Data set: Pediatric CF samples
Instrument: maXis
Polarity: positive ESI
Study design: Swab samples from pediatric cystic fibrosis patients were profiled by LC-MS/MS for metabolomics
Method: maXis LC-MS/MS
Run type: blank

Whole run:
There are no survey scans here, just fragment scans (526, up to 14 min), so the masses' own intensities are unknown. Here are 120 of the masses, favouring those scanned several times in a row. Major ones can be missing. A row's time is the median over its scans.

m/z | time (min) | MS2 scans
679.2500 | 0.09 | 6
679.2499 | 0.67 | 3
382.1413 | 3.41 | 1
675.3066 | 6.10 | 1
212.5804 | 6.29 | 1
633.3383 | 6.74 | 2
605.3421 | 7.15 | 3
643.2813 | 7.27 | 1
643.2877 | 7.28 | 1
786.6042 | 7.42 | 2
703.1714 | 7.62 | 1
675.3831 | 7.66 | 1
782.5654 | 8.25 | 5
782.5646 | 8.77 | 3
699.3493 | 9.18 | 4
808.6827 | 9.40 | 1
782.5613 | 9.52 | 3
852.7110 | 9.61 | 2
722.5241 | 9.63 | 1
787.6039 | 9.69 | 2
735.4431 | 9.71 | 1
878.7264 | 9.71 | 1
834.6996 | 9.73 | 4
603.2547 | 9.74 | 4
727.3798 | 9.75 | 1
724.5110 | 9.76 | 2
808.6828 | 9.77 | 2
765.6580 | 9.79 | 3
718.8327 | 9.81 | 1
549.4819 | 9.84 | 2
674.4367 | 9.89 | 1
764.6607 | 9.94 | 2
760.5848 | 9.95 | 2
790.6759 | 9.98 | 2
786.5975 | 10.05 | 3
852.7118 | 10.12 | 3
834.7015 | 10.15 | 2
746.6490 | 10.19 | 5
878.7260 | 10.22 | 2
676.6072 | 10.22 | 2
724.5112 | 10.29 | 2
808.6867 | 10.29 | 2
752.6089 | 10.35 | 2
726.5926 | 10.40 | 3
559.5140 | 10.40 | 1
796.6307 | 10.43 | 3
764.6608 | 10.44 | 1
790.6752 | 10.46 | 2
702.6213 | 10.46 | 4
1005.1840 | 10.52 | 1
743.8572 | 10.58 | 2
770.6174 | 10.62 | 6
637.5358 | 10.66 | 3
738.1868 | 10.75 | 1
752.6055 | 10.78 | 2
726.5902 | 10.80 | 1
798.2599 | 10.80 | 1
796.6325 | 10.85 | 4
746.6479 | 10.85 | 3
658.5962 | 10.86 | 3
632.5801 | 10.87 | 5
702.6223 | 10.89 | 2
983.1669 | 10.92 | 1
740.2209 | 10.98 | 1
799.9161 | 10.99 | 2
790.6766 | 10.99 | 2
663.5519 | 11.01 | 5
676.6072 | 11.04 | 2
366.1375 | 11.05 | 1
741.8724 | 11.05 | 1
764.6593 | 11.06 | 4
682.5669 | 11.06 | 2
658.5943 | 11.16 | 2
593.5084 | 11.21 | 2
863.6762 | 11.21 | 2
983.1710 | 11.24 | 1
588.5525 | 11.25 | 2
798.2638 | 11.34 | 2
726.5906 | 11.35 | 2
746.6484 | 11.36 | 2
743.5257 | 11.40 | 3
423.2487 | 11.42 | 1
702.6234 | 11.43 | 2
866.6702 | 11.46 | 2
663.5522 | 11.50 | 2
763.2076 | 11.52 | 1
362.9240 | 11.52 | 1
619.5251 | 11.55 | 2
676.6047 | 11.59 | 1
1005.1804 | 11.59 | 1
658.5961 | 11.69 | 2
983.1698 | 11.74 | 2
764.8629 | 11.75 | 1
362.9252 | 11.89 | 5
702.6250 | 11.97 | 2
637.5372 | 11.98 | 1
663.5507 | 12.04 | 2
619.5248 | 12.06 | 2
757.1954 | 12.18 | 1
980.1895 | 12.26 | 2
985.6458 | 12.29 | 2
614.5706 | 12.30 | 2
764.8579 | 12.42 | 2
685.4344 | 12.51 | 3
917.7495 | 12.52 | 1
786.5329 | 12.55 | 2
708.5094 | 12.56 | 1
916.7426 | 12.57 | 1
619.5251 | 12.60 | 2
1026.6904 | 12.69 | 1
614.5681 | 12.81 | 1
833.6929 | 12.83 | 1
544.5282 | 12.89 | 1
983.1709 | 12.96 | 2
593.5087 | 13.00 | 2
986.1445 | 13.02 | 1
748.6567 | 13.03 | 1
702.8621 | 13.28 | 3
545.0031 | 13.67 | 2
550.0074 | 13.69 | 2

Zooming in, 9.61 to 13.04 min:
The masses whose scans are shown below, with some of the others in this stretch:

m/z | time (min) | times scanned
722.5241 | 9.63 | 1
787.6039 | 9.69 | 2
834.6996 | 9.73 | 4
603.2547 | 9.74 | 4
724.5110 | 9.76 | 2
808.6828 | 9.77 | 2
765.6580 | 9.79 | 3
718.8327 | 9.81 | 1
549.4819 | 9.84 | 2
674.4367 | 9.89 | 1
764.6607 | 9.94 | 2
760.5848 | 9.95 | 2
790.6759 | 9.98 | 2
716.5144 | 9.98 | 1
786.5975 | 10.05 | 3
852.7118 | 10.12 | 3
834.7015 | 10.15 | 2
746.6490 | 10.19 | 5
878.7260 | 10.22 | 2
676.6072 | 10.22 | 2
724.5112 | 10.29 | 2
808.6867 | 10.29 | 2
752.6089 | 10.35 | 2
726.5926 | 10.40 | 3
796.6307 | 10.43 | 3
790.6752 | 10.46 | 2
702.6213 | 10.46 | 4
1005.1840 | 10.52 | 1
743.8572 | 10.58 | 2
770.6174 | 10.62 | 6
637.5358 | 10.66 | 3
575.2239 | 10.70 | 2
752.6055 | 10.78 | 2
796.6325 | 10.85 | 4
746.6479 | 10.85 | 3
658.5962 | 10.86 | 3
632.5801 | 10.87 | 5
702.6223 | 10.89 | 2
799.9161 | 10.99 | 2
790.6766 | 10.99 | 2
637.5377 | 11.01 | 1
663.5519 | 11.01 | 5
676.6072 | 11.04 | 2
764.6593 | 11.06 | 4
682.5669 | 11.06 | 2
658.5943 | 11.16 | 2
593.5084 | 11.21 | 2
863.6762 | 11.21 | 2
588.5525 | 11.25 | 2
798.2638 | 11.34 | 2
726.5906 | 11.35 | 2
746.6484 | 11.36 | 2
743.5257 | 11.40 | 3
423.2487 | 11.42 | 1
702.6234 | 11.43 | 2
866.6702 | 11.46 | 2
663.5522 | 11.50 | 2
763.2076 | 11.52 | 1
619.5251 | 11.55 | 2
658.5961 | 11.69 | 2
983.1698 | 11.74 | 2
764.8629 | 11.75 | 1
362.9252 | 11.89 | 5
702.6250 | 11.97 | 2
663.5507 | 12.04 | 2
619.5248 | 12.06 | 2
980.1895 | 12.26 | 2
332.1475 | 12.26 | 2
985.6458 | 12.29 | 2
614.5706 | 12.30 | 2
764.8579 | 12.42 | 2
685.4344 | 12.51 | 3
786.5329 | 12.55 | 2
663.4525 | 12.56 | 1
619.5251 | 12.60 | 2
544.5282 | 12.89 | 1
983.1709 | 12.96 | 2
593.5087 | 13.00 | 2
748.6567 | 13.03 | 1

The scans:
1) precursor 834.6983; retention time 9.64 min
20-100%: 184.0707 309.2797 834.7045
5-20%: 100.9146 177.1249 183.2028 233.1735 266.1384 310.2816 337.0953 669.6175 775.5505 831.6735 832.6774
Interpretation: Unknown.

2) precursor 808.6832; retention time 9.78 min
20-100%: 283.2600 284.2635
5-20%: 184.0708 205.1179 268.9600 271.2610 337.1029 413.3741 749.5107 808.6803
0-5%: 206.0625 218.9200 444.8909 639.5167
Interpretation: Tentative composition C45H94NO10+. A better scan would help confirm this. Some main peaks are unassigned, so the spectrum may be mixed.

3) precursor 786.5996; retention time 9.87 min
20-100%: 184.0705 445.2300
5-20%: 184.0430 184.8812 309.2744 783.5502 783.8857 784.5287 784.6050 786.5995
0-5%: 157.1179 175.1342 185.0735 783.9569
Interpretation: Ion formula C44H85NO8P+; adduct and structure open.

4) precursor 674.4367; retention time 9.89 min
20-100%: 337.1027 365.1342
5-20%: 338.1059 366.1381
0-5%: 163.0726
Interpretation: Formula candidates: C33H66NNaO9P+, score 0.08.

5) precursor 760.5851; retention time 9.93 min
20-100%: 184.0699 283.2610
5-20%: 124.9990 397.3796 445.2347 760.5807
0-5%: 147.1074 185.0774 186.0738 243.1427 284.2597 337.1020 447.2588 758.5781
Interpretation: Ion formula C42H83NO8P+; adduct and structure open.

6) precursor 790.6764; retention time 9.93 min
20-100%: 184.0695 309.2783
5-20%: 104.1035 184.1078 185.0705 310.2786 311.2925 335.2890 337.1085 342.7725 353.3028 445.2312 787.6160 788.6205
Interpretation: A weak lead: SM 39:1;O2, C44H89N2O6P, [M+NH4]+.
Peak formulas, by exact mass:
184.1078: C8H14N3O2+
309.2783: C20H37O2+
311.2925: C20H39O2+

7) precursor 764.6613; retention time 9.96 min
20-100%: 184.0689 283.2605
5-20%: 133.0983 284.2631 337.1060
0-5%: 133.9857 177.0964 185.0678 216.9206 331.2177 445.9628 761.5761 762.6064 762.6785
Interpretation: Tentative composition C43H90NO9+. A better scan would help confirm this.

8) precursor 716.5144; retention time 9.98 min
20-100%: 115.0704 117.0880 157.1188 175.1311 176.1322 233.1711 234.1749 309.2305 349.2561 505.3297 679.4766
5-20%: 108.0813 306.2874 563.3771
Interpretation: Tentative composition C35H74NO13+. This spectrum alone may not be enough to confirm it. Some main peaks are unassigned, so the spectrum may be mixed.

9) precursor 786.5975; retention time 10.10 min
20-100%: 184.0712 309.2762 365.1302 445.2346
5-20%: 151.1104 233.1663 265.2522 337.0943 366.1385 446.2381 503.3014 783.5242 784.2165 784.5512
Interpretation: Tentative composition C44H85NO8P+.

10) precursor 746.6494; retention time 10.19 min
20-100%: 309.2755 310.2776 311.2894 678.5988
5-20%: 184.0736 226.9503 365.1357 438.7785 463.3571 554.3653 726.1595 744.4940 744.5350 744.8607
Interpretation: Tentative composition C43H88NO8+. Another ion of the same compound would help confirm this. Some main peaks are unassigned, so the spectrum may be mixed.

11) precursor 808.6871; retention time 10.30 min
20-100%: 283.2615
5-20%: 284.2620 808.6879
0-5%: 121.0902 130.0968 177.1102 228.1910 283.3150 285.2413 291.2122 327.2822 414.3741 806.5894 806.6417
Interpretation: [M+NH4]+ of C45H90O10; a weak lead is CCCCCCCCCCCCCCCC(=O)OCCOCCOCCOCCOCCOCCOCCOCCOCCCCCCCCCCCCC or something close to it. A better scan would help confirm this.
Peak formulas, by exact mass:
283.2615: C18H35O2+
808.6879: C45H94NO10+ (precursor)

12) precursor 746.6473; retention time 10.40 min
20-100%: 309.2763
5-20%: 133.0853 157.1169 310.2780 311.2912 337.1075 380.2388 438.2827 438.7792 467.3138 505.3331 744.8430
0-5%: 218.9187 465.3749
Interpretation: Tentative composition C43H88NO8+. Another ion of the same compound would help confirm this.
Peak formulas, by exact mass:
309.2763: C20H37O2+
465.3749: C25H53O7+

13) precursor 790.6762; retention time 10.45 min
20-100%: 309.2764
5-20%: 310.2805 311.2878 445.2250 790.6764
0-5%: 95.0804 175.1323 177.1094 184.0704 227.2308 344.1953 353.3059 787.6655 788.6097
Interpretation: Tentative composition C45H92NO9+.
Peak formulas, by exact mass:
309.2764: C20H37O2+
790.6764: C45H92NO9+ (precursor)
Chance of each structure for C45H88O9 [M+NH4]+:
CCCCCCCCC=CCCCCCCCC(=O)OCCOCCOCCOCCOCCOCCOCCOCCCCCCCCCCCCC (in silico) 0.13
not listed 0.87

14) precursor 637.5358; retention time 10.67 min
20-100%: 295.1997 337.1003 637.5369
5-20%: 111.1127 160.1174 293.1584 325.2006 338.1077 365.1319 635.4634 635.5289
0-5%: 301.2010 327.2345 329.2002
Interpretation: Tentative composition C39H73O6+. A better scan would help confirm this.

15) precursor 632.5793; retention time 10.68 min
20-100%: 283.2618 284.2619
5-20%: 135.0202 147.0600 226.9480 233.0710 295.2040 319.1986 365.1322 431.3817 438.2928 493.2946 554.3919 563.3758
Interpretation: Likely formula C37H74O6 ([M+NH4]+, ion C37H78NO6+). A better scan would help confirm this.
Peak formulas, by exact mass:
283.2618: C18H35O2+
Chance of each structure for C37H74O6 [M+NH4]+:
CCCCCCCCCCCCCCCC(=O)OCCOCCOCCOCCOCCCCCCCCCCCCC 0.25
CCCCCCCCCCCCCCCCCCCCCCCCCCCCC(=O)OCCOCCOCCOCCO (in silico) 0.05
not listed 0.70

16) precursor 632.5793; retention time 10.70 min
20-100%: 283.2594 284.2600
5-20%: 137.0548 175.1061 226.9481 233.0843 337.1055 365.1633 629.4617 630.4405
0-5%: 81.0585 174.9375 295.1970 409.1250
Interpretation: Ion formula C37H78NO6+; adduct and structure open. A better scan would help confirm this. Some main peaks are unassigned, so the spectrum may be mixed.

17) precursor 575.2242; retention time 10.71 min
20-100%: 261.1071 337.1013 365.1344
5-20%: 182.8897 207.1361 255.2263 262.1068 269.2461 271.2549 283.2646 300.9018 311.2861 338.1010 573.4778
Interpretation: Tentative composition C31H36NaO9+. A better scan would help confirm this.

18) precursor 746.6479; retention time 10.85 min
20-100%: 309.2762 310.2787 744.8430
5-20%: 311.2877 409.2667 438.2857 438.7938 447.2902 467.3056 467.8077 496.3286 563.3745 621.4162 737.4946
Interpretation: Tentative composition C43H88NO8+. Another ion of the same compound would help confirm this.

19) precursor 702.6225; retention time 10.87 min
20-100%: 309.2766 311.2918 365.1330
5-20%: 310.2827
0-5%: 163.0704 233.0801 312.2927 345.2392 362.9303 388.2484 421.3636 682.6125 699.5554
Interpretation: Tentative composition C41H84NO7+.
Peak formulas, by exact mass:
309.2766: C20H37O2+

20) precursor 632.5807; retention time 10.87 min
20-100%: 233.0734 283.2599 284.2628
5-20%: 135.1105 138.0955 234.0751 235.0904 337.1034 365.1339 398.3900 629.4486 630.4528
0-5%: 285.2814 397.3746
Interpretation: Ion formula C37H78NO6+; adduct and structure open. A better scan would help confirm this. Some main peaks are unassigned, so the spectrum may be mixed.

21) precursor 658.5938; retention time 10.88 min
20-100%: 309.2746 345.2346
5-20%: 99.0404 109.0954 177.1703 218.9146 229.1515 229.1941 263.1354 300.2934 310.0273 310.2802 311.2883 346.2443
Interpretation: Unknown.

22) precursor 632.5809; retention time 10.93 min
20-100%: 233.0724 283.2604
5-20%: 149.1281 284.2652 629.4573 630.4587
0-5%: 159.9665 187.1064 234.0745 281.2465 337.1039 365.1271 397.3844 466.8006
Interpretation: Ion formula C37H78NO6+; adduct and structure open. A better scan would help confirm this.

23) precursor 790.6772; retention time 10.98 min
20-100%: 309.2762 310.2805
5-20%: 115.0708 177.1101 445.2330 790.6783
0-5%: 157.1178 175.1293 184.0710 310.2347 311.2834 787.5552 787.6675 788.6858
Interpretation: A weak lead: SM 39:1;O2, C44H89N2O6P, [M+NH4]+.

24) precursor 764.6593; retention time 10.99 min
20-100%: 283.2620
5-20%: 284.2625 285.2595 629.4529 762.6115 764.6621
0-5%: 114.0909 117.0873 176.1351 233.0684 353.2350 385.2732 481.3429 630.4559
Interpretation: Tentative composition C43H90NO9+. A better scan would help confirm this.
Peak formulas, by exact mass:
283.2620: C18H35O2+
385.2732: C25H37O3+
764.6621: C43H90NO9+ (precursor)
Chance of each structure for C43H86O9 [M+NH4]+:
CCCCCCCCCCCCCCCC(=O)OCCOCCOCCOCCOCCOCCOCCOCCCCCCCCCCCCC 0.34
not listed 0.66

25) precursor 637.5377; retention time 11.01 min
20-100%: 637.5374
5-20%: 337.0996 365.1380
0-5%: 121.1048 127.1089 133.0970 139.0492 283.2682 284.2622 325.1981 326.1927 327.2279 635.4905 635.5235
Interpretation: Tentative composition C39H73O6+. A better scan would help confirm this.

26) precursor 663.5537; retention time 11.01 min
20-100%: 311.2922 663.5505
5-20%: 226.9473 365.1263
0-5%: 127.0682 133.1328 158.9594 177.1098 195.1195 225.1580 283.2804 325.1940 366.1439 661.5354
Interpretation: Tentative composition C41H75O6+.

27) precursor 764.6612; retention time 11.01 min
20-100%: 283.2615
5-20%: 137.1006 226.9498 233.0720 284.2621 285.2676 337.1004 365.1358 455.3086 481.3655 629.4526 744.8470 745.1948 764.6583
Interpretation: Tentative composition C43H90NO9+. A better scan would help confirm this.
Peak formulas, by exact mass:
283.2615: C18H35O2+
764.6583: C43H90NO9+ (precursor)
Chance of each structure for C43H86O9 [M+NH4]+:
CCCCCCCCCCCCCCCC(=O)OCCOCCOCCOCCOCCOCCOCCOCCCCCCCCCCCCC 0.34
not listed 0.66

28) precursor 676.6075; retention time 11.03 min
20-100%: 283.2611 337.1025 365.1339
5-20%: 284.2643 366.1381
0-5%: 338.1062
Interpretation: Tentative composition C39H82NO7+.

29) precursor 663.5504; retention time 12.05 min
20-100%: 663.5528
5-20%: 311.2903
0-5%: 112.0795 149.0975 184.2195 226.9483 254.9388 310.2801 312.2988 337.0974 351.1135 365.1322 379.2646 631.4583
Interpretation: Tentative composition C41H75O6+. A better scan would help confirm this.

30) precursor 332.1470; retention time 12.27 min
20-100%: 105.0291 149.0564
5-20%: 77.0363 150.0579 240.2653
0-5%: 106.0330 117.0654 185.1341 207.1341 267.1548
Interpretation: Tentative composition C18H22NO5+. A better scan would help confirm this. Some main peaks are unassigned, so the spectrum may be mixed.

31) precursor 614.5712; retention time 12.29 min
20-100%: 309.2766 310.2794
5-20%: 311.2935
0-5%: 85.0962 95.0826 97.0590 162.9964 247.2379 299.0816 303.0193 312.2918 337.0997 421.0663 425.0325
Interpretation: Likely formula C37H72O5 ([M+NH4]+, ion C37H76NO5+).
Peak formulas, by exact mass:
309.2766: C20H37O2+
311.2935: C20H39O2+

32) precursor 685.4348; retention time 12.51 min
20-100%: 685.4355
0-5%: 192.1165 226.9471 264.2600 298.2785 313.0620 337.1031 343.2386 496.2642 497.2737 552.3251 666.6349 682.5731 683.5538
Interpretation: Ion formula C42H63NaO4P+; adduct and structure open. Another ion of the same compound would help confirm this.

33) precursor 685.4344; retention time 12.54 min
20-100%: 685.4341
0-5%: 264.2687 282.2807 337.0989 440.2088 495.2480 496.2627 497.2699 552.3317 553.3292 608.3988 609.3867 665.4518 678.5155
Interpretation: Ion formula C42H63NaO4P+; adduct and structure open. Another ion of the same compound would help confirm this.

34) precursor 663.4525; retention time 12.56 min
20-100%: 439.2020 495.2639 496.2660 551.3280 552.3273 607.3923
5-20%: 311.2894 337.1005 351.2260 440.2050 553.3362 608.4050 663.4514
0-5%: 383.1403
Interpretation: Likely Tris(2,4-di-tert-butylphenyl)phosphate, CC(C)(C)c1ccc(OP(=O)(Oc2ccc(C(C)(C)C)cc2C(C)(C)C)Oc2ccc(C(C)(C)C)cc2C(C)(C)C)c(C(C)(C)C)c1 (C42H63O4P, [M+H]+). Likely class: Organic phosphoric acids and derivatives.
Peak formulas, by exact mass:
383.1403: C22H24O4P+
439.2020: C26H32O4P+
495.2639: C30H40O4P+
551.3280: C34H48O4P+
607.3923: C38H56O4P+
663.4514: C42H64O4P+ (precursor)
Chance of each structure for C42H63O4P [M+H]+:
Tris(2,4-di-tert-butylphenyl)phosphate, CC(C)(C)c1ccc(OP(=O)(Oc2ccc(C(C)(C)C)cc2C(C)(C)C)Oc2ccc(C(C)(C)C)cc2C(C)(C)C)c(C(C)(C)C)c1 0.81
not listed 0.19

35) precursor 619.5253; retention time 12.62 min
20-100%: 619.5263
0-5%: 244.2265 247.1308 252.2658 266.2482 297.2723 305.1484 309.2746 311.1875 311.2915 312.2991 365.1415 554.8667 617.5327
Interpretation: Tentative composition C39H71O5+. A better scan would help confirm this.

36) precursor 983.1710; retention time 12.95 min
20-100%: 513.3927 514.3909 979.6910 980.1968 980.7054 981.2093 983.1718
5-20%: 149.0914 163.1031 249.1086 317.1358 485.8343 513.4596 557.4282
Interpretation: Low-mass fragments fit 149.0914 C5H13N2O3+.

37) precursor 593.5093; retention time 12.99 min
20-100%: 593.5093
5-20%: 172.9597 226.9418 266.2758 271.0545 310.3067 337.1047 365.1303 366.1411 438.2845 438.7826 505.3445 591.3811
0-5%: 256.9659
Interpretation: Tentative composition C35H70NaO5+. Another ion of the same compound would help confirm this.

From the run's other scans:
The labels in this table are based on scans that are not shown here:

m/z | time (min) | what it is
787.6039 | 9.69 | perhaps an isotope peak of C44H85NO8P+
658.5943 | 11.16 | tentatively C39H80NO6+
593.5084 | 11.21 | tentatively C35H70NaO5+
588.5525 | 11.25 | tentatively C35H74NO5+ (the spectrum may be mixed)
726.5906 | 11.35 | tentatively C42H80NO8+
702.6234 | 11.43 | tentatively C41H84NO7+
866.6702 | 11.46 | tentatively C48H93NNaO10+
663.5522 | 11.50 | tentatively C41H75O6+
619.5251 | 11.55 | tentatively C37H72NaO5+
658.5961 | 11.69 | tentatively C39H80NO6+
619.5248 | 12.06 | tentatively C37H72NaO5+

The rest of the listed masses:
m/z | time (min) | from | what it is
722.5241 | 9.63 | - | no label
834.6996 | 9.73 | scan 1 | no label
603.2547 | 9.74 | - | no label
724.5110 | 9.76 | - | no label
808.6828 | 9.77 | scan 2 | tentatively C45H94NO10+ (the spectrum may be mixed)
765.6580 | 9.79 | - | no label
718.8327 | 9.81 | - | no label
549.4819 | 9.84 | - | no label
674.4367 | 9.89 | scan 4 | no label
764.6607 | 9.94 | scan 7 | tentatively C43H90NO9+
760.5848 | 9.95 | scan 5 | probably C42H83NO8P+
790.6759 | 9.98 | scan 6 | tentatively SM 39:1;O2, C44H89N2O6P [M+NH4]+
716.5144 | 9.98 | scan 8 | tentatively C35H74NO13+ (the spectrum may be mixed)
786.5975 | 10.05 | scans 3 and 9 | probably C44H85NO8P+
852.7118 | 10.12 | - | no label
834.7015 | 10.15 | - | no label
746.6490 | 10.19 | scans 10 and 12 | tentatively C43H88NO8+ (the spectrum may be mixed)
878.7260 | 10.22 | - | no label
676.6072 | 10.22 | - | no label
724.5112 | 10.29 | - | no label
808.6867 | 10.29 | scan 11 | tentatively CCCCCCCCCCCCCCCC(=O)OCCOCCOCCOCCOCCOCCOCCOCCOCCCCCCCCCCCCC or an isomer, C45H90O10 [M+NH4]+, usually a lab contaminant
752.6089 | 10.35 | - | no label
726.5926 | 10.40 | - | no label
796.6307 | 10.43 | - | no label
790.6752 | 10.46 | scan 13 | tentatively C45H92NO9+
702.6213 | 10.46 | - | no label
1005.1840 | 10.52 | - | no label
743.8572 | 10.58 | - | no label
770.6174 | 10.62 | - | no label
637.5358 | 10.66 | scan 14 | tentatively C39H73O6+
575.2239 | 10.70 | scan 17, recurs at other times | tentatively C31H36NaO9+ (perhaps background, or a peak's tail)
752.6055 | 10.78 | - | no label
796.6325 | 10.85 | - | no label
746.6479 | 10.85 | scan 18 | tentatively C43H88NO8+
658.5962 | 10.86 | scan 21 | no label
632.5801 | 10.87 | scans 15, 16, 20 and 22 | probably C37H74O6 [M+NH4]+
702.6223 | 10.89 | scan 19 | tentatively C41H84NO7+
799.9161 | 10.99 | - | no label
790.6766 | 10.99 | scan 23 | tentatively SM 39:1;O2, C44H89N2O6P [M+NH4]+
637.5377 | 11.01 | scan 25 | tentatively C39H73O6+
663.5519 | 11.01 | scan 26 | tentatively C41H75O6+
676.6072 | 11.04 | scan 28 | tentatively C39H82NO7+
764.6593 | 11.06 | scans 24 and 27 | tentatively C43H90NO9+
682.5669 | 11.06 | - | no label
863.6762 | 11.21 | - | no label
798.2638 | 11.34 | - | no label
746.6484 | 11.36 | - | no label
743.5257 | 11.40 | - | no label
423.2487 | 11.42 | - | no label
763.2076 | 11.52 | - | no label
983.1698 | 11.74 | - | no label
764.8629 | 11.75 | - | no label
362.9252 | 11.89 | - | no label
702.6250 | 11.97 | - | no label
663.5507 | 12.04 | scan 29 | tentatively C41H75O6+
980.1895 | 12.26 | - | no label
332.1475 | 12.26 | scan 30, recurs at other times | tentatively C18H22NO5+ (the spectrum may be mixed) (perhaps background, or a peak's tail)
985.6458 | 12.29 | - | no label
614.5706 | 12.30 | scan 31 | probably C37H72O5 [M+NH4]+
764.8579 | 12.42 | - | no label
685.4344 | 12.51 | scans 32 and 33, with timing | probably [M+Na]+ of the molecule that gives 663.4525 (likely Tris(2,4-di-tert-butylphenyl)phosphate), usually a lab contaminant
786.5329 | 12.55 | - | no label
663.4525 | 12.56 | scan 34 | likely Tris(2,4-di-tert-butylphenyl)phosphate, C42H63O4P [M+H]+, usually a lab contaminant
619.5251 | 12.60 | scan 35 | tentatively C39H71O5+
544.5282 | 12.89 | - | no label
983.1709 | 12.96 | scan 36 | no label
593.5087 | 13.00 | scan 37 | tentatively C35H70NaO5+
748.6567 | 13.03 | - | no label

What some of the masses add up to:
- At 12.56 min, 2 masses probably come from one molecule, likely Tris(2,4-di-tert-butylphenyl)phosphate (C42H63O4P), usually a lab contaminant: 663.4525 [M+H]+ and 685.4344 [M+Na]+.